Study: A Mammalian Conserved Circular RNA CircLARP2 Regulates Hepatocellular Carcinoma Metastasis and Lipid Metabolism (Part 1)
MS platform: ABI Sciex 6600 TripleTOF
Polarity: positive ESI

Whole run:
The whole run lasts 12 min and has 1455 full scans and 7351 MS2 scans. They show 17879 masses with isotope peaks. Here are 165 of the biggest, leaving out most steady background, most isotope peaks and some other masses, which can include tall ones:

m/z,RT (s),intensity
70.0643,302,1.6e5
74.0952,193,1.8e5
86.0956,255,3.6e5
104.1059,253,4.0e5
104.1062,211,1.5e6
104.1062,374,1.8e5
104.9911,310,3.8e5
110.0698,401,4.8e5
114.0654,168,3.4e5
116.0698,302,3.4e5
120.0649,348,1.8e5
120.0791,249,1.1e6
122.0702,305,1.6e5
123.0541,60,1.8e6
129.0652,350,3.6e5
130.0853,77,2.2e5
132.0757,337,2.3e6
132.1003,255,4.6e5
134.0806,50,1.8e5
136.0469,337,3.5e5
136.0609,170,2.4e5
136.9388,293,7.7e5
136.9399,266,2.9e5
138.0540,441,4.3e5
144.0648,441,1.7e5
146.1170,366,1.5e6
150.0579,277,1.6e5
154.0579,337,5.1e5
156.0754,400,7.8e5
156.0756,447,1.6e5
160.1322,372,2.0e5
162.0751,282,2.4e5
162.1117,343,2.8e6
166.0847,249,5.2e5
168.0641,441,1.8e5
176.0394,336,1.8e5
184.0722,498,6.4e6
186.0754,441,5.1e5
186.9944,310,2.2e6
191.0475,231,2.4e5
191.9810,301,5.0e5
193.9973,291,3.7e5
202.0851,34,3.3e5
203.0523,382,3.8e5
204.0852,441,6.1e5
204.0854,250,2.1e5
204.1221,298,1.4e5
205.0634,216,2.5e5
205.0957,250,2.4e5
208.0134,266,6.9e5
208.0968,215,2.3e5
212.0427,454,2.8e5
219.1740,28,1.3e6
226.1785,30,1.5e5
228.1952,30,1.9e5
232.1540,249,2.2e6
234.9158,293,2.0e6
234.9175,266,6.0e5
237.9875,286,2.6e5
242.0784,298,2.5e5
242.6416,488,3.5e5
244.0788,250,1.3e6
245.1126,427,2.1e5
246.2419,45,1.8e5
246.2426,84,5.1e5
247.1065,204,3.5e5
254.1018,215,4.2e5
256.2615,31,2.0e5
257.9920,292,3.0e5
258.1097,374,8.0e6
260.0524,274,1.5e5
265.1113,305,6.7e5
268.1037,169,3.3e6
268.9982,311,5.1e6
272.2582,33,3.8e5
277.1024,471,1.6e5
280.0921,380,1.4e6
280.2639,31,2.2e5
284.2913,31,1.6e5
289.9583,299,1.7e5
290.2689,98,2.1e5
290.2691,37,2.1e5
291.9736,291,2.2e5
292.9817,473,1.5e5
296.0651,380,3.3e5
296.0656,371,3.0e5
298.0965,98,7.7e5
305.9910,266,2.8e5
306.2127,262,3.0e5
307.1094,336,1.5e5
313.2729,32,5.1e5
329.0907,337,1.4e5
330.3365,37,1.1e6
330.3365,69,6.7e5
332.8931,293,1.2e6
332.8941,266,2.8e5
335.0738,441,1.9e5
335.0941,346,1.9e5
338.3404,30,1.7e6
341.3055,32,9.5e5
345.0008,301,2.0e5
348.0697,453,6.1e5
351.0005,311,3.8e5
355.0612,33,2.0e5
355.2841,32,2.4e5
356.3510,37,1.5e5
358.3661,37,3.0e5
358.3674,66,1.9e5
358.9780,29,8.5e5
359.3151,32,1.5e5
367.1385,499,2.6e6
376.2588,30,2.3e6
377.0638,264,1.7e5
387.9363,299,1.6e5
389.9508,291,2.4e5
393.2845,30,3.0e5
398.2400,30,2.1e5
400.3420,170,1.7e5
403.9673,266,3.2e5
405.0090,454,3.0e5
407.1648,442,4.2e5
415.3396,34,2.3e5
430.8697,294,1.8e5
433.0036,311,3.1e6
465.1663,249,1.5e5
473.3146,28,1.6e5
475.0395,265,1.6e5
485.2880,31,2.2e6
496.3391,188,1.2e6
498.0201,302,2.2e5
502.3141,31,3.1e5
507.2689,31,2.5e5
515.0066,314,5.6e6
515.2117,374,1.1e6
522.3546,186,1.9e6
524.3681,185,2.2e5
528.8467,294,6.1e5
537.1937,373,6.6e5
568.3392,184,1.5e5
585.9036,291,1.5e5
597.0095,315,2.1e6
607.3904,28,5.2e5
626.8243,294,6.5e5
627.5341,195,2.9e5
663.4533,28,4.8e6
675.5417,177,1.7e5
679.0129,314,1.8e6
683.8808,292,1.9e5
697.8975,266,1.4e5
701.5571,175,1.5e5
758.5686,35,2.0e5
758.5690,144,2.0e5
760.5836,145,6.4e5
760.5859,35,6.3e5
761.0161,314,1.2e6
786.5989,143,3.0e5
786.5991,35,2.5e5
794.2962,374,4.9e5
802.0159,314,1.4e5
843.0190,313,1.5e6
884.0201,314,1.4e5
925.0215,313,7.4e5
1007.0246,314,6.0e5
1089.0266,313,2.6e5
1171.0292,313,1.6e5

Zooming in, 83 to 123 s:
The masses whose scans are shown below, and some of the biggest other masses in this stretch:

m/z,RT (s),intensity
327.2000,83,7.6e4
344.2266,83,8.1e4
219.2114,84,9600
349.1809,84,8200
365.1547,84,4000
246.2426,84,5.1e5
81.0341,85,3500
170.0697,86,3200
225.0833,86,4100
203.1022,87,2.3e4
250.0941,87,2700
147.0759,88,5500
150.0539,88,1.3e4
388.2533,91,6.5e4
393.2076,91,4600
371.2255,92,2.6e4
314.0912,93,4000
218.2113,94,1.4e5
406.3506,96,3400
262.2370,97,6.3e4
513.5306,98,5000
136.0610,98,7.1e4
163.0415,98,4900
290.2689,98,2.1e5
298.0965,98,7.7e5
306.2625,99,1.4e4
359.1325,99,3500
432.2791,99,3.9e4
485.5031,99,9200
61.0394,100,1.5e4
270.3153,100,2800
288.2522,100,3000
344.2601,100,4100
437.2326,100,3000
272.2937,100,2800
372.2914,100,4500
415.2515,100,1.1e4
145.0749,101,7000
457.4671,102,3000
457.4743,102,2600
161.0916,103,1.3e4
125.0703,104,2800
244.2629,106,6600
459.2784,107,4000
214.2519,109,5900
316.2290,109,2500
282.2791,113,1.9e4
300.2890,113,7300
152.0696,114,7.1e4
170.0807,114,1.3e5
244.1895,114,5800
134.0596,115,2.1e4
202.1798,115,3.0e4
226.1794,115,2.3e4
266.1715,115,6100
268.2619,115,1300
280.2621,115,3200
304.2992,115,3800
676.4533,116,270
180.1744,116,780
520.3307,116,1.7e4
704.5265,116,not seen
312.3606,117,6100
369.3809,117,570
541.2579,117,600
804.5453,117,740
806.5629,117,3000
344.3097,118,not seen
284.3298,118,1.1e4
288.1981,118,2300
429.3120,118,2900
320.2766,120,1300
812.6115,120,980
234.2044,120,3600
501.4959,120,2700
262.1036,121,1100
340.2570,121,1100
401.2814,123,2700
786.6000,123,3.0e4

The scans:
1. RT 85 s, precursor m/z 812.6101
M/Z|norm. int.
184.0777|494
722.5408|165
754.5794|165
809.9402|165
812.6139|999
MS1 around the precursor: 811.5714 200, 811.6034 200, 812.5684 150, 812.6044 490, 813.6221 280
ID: Ion formula probably C46H87NO8P+.

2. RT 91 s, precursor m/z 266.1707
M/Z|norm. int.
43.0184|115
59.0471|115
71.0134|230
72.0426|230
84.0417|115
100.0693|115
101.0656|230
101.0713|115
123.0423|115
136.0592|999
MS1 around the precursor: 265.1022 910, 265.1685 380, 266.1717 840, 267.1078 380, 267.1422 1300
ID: Ion formula probably C13H25NNaO3+. This ion alone may not settle the call. Much of the strong signal is not assigned to this ion. The spectrum may be mixed.

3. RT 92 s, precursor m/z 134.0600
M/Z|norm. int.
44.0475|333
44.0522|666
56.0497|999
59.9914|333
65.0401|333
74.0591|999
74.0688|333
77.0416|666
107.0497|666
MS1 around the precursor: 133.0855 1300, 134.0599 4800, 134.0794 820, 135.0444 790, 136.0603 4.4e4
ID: Composition C8H8NO+; not identified further. A better scan would help confirm this.

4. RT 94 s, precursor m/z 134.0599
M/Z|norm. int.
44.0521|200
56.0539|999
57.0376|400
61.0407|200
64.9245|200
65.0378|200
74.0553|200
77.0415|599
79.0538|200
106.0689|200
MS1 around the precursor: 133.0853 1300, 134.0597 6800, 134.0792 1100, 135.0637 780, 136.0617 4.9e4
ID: Composition C8H8NO+; not identified further. A better scan would help confirm this. Much of the strong signal is not assigned to this ion.

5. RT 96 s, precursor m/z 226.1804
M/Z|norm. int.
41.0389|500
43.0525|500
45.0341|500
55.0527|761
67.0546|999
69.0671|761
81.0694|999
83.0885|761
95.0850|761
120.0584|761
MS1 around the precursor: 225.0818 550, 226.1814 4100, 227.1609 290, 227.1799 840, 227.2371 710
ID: Ion formula probably C13H24NO2+. Much of the strong signal is not assigned to this ion.

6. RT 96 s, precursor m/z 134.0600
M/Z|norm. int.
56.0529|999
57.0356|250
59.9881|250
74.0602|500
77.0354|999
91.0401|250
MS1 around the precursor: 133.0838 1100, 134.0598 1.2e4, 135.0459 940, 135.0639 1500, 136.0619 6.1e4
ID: Composition C8H8NO+; not identified further. A better scan would help confirm this. Much of the strong signal is not assigned to this ion.

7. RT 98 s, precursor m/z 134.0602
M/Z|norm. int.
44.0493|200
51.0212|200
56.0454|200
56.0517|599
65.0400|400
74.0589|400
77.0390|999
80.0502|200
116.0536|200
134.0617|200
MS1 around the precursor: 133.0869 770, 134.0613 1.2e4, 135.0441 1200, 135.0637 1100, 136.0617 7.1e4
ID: Composition C8H8NO+; not identified further. A better scan would help confirm this.

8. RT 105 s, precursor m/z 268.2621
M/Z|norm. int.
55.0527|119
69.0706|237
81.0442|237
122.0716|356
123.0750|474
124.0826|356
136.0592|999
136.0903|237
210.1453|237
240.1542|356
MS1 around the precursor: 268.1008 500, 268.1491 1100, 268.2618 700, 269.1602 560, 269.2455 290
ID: By mass alone: 69.0706 C5H9+, 55.0527 C4H7+. The spectrum may be mixed.

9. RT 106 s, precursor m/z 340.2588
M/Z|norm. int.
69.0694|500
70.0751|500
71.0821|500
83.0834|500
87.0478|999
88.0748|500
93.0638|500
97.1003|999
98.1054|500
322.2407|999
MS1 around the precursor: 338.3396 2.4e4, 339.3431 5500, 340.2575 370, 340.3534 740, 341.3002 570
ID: Composition C18H34N3O3+; not identified further. A better scan would help confirm this. The spectrum may be mixed.

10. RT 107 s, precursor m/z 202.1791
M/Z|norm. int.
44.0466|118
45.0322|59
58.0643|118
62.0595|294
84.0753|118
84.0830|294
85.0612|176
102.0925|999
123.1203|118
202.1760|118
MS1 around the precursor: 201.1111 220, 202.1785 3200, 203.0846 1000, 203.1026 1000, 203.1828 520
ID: Neutral formula C11H23NO2 ([M+H]+); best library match 4-Hydroxy-1-(2-hydroxyethyl)-2,2,6,6-tetramethylpiperidine, SMILES CC1(C)CC(O)CC(C)(C)N1CCO.
Fragment ions: m/z 102.0925 C5H12NO+; m/z 62.0595 C2H8NO+; m/z 58.0643 C3H8N+; m/z 45.0322 C2H5O+

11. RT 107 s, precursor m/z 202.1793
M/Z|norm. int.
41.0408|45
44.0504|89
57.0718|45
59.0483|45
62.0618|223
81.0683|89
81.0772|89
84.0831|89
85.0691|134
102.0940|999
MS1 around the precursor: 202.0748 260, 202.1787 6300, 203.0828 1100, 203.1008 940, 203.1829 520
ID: Composition C11H24NO2+; not identified further. A better scan would help confirm this. Much of the strong signal is not assigned to this ion.

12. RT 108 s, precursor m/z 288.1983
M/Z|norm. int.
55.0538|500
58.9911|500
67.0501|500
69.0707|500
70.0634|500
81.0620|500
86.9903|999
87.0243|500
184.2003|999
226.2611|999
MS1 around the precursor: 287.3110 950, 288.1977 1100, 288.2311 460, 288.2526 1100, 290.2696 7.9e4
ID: Ion formula probably C15H30NO2S+. Much of the strong signal is not assigned to this ion. The spectrum may be mixed.

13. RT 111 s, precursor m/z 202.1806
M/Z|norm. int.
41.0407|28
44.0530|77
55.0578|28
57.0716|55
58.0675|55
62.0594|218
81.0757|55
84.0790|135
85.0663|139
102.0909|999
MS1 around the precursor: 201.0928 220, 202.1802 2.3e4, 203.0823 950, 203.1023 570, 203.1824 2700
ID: Level 2: 4-Hydroxy-1-(2-hydroxyethyl)-2,2,6,6-tetramethylpiperidine | C11H23NO2 | [M+H]+ | CC1(C)CC(O)CC(C)(C)N1CCO.
Fragment ions: m/z 102.0909 C5H12NO+; m/z 62.0594 C2H8NO+

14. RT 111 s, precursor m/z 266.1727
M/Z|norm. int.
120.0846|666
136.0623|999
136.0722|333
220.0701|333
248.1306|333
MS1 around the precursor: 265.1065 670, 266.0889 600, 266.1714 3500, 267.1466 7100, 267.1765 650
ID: Composition C13H25NNaO3+; not identified further. This ion alone may not settle the call. Much of the strong signal is not assigned to this ion.

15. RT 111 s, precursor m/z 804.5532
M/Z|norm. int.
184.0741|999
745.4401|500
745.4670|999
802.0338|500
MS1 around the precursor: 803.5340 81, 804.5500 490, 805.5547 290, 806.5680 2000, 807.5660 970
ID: Ion C46H79NO8P+, likely [M+H]+ of C46H78NO8P; structure open.

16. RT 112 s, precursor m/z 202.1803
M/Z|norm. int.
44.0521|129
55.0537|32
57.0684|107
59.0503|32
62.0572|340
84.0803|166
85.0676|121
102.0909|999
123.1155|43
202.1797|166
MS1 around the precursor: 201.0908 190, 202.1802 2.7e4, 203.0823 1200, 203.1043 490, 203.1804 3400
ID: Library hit: 4-Hydroxy-1-(2-hydroxyethyl)-2,2,6,6-tetramethylpiperidine; C11H23NO2; [M+H]+; CC1(C)CC(O)CC(C)(C)N1CCO.
Fragment ions: m/z 202.1797 C11H24NO2+ precursor; m/z 123.1155 C9H15+; m/z 102.0909 C5H12NO+; m/z 84.0803 C5H10N+ tetrahydropyridinium (piperidine type); m/z 59.0503 C3H7O+; m/z 57.0684 C4H9+; m/z 55.0537 C4H7+

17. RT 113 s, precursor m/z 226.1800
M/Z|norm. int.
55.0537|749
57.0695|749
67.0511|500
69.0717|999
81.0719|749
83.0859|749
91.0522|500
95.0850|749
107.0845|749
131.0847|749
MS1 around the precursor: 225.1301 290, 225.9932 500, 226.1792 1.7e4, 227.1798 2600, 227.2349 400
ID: Ion formula probably C13H24NO2+.
Fragment ions: m/z 131.0847 C10H11+; m/z 107.0845 C8H11+; m/z 95.0850 C7H11+; m/z 83.0859 C6H11+; m/z 57.0695 C4H9+; m/z 55.0537 C4H7+

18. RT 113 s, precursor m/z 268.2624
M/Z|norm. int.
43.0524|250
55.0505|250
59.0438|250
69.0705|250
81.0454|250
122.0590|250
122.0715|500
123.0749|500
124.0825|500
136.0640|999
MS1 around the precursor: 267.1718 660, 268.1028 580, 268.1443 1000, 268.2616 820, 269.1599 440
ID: Ion formula probably C17H34NO+. This ion alone may not settle the call. Much of the strong signal is not assigned to this ion. The spectrum may be mixed.

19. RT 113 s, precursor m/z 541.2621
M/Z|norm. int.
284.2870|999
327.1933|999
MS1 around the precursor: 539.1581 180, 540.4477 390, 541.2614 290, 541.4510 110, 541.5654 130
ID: Composition C22H46KO12+; not identified further. Class: Organooxygen compounds. This ion alone may not settle the call. The spectrum may be mixed.
Fragment ions: m/z 327.1933 C16H32KO4+

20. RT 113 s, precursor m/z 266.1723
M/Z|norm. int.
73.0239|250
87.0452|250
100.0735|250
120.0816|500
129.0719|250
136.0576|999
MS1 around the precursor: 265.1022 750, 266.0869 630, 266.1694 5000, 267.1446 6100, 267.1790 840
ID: Composition C13H25NNaO3+; not identified further. This ion alone may not settle the call. Much of the strong signal is not assigned to this ion.

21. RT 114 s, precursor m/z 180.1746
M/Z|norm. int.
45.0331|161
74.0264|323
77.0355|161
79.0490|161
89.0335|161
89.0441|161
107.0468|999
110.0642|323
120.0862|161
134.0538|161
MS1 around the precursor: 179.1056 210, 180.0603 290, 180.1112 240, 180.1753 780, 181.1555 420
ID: Ion formula probably C12H22N+. Much of the strong signal is not assigned to this ion. The spectrum may be mixed.

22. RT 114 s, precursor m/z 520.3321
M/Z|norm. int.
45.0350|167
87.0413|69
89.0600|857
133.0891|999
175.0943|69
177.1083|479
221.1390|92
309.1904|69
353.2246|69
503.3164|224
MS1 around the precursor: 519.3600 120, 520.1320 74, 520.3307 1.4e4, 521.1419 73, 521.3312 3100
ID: Ion formula probably C22H50NO12+. This ion alone may not settle the call.
Fragment ions: m/z 221.1390 C10H21O5+; m/z 89.0600 C4H9O2+

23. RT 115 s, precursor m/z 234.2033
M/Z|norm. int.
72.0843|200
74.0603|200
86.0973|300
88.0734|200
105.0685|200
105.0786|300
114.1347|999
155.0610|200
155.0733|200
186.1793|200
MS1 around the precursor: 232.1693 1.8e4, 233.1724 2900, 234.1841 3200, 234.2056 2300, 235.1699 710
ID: Unassigned. The spectrum may be mixed.

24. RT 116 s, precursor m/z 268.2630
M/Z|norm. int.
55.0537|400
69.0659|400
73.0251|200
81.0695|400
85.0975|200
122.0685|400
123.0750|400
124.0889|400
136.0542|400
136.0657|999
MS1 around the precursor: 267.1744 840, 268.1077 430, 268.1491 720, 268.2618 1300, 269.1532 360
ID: Ion formula probably C17H34NO+. This ion alone may not settle the call. Much of the strong signal is not assigned to this ion. The spectrum may be mixed.

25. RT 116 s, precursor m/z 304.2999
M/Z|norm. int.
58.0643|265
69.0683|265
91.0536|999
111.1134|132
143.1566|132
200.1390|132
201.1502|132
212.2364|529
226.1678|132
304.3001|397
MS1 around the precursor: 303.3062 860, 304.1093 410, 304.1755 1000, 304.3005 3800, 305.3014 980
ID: Benzododecinium, CCCCCCCCCCCC[N+](C)(C)Cc1ccccc1 or a close isomer (C21H38N, [M]+). Class: Benzene and substituted derivatives.
Fragment ions: m/z 304.3001 C21H38N+ precursor; m/z 212.2364 C14H30N+ (loss of C7H8); m/z 91.0536 C7H7+; m/z 69.0683 C5H9+; m/z 58.0643 C3H8N+

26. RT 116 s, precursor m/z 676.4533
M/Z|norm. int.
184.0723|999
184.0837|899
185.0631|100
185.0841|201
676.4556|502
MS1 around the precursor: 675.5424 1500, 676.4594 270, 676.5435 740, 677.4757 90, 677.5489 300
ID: Tentatively the lipid PS 29:0 (C35H68NO10P, [M+H-H2O]+). The spectrum may be mixed.

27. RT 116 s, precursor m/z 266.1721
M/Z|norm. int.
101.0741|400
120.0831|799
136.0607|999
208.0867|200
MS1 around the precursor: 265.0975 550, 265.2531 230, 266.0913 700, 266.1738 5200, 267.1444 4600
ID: Composition C13H25NNaO3+; not identified further. This ion alone may not settle the call. Much of the strong signal is not assigned to this ion.

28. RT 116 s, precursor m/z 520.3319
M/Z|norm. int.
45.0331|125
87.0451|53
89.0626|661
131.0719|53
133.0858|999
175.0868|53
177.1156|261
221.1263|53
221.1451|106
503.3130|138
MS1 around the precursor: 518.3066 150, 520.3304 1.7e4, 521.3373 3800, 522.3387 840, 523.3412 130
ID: Composition C22H50NO12+; not identified further. Class: Organooxygen compounds.
Fragment ions: m/z 133.0858 C6H13O3+; m/z 87.0451 C4H7O2+; m/z 45.0331 C2H5O+

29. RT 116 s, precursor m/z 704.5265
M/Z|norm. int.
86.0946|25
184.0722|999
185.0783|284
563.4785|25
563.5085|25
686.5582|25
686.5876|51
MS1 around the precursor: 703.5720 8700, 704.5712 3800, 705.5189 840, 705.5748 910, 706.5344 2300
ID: Ion C38H75NO8P+, likely [M+H]+ of C38H74NO8P; structure open. A better scan would help confirm this.
Fragment ions: m/z 184.0722 C5H15NO4P+

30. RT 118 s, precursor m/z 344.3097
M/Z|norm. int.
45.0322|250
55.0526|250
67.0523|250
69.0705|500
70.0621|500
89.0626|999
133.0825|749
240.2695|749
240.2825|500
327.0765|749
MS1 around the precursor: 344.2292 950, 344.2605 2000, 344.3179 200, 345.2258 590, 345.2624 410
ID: By mass alone: 69.0705 C5H9+, 55.0526 C4H7+, 45.0322 C2H5O+.

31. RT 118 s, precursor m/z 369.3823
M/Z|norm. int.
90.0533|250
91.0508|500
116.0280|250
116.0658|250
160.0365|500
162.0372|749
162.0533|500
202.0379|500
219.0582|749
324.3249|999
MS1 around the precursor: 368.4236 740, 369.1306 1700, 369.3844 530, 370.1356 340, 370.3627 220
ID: Neutral losses: C2H7N to 324.3249. By mass alone: 90.0533 C3H8NO2+. The spectrum may be mixed.

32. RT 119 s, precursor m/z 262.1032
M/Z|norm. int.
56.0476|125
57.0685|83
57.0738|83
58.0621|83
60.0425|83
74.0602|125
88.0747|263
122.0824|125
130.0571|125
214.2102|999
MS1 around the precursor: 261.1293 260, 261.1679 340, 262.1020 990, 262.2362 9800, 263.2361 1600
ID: Ion formula probably C9H16N3O6+. The call may need more than this one scan. Much of the strong signal is not assigned to this ion. The spectrum may be mixed.

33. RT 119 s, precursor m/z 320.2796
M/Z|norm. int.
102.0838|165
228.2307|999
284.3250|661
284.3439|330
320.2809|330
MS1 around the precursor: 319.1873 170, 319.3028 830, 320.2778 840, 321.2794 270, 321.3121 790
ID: Ion formula probably C17H38NO4+.

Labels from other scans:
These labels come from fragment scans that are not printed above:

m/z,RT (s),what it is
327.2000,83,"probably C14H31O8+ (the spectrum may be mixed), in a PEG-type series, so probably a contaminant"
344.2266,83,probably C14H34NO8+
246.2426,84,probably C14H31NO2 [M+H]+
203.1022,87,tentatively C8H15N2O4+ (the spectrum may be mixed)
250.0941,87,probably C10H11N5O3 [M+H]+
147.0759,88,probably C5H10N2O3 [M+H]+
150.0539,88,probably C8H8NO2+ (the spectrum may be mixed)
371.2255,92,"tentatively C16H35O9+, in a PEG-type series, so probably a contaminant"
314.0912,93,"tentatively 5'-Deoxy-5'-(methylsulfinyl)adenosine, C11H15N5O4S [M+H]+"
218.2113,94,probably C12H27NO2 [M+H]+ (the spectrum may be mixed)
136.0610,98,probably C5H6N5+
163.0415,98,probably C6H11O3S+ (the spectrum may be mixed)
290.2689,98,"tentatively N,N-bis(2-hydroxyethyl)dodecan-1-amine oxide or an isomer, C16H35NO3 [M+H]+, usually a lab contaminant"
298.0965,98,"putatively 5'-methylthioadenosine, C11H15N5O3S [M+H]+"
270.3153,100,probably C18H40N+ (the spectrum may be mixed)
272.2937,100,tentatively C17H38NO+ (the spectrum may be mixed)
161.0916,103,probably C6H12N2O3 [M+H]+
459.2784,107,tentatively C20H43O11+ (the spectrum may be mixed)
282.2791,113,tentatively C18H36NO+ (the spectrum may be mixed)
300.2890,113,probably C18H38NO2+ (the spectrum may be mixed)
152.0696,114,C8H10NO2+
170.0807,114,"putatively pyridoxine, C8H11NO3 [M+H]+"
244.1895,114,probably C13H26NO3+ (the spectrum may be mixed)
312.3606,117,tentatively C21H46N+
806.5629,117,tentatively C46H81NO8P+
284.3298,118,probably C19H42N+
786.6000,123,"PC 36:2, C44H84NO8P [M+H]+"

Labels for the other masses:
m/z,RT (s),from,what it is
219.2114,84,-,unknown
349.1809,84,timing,probably [M+Na]+ of the molecule that gives 344.2266 (C14H30O8)
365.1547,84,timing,probably [M+K]+ of the molecule that gives 344.2266 (C14H30O8)
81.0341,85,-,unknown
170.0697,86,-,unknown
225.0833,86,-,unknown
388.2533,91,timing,"probably [M+NH4]+ of the molecule that gives 371.2255 (tentatively C16H34O9), in a PEG-type series, so probably a contaminant"
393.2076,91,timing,"probably [M+Na]+ of the molecule that gives 371.2255 (tentatively C16H34O9), in a PEG-type series, so probably a contaminant"
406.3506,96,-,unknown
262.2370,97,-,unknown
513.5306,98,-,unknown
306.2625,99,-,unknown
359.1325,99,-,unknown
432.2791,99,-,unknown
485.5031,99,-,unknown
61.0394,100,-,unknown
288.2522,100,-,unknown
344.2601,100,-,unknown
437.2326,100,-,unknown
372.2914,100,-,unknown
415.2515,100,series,"likely an ethoxylated polymer, in a series 44.026 Da apart in neutral mass"
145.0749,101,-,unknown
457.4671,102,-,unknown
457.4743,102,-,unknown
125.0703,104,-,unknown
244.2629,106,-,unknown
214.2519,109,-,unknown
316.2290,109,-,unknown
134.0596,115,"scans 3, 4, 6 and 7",probably C8H8NO+
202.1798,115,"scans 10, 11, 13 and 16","putatively 4-Hydroxy-1-(2-hydroxyethyl)-2,2,6,6-tetramethylpiperidine, C11H23NO2 [M+H]+, usually a lab contaminant"
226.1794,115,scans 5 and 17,tentatively C13H24NO2+ (the spectrum may be mixed)
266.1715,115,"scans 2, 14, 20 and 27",tentatively C13H25NNaO3+ (the spectrum may be mixed)
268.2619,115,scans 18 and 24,tentatively C17H34NO+ (the spectrum may be mixed)
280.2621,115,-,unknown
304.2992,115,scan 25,"Benzododecinium or an isomer, C21H38N [M]+, usually a lab contaminant"
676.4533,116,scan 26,"tentatively PS 29:0, C35H68NO10P [M+H-H2O]+ (the spectrum may be mixed)"
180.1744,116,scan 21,tentatively C12H22N+ (the spectrum may be mixed)
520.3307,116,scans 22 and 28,tentatively C22H50NO12+
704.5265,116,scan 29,"probably C38H74NO8P [M+H]+ (not in the survey scan, so doubtful)"
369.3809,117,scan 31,unknown
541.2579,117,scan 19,probably C22H46KO12+ (the spectrum may be mixed)
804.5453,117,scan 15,probably C46H78NO8P [M+H]+
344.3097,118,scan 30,unknown
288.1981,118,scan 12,tentatively C15H30NO2S+ (the spectrum may be mixed)
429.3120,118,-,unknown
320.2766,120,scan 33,tentatively C17H38NO4+
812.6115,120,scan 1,tentatively C46H87NO8P+
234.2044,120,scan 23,unknown
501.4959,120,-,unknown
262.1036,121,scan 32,tentatively C9H16N3O6+ (the spectrum may be mixed)
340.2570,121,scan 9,probably C18H34N3O3+ (the spectrum may be mixed)
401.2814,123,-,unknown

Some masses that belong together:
- At 83 s, 3 masses probably come from one molecule, C14H30O8: 344.2266 [M+NH4]+, 349.1809 [M+Na]+ and 365.1547 [M+K]+.
- At 92 s, 3 masses probably come from one molecule, C16H34O9, in a PEG-type series, so probably a contaminant: 371.2255 [M+H]+, 393.2076 [M+Na]+ and 388.2533 [M+NH4]+.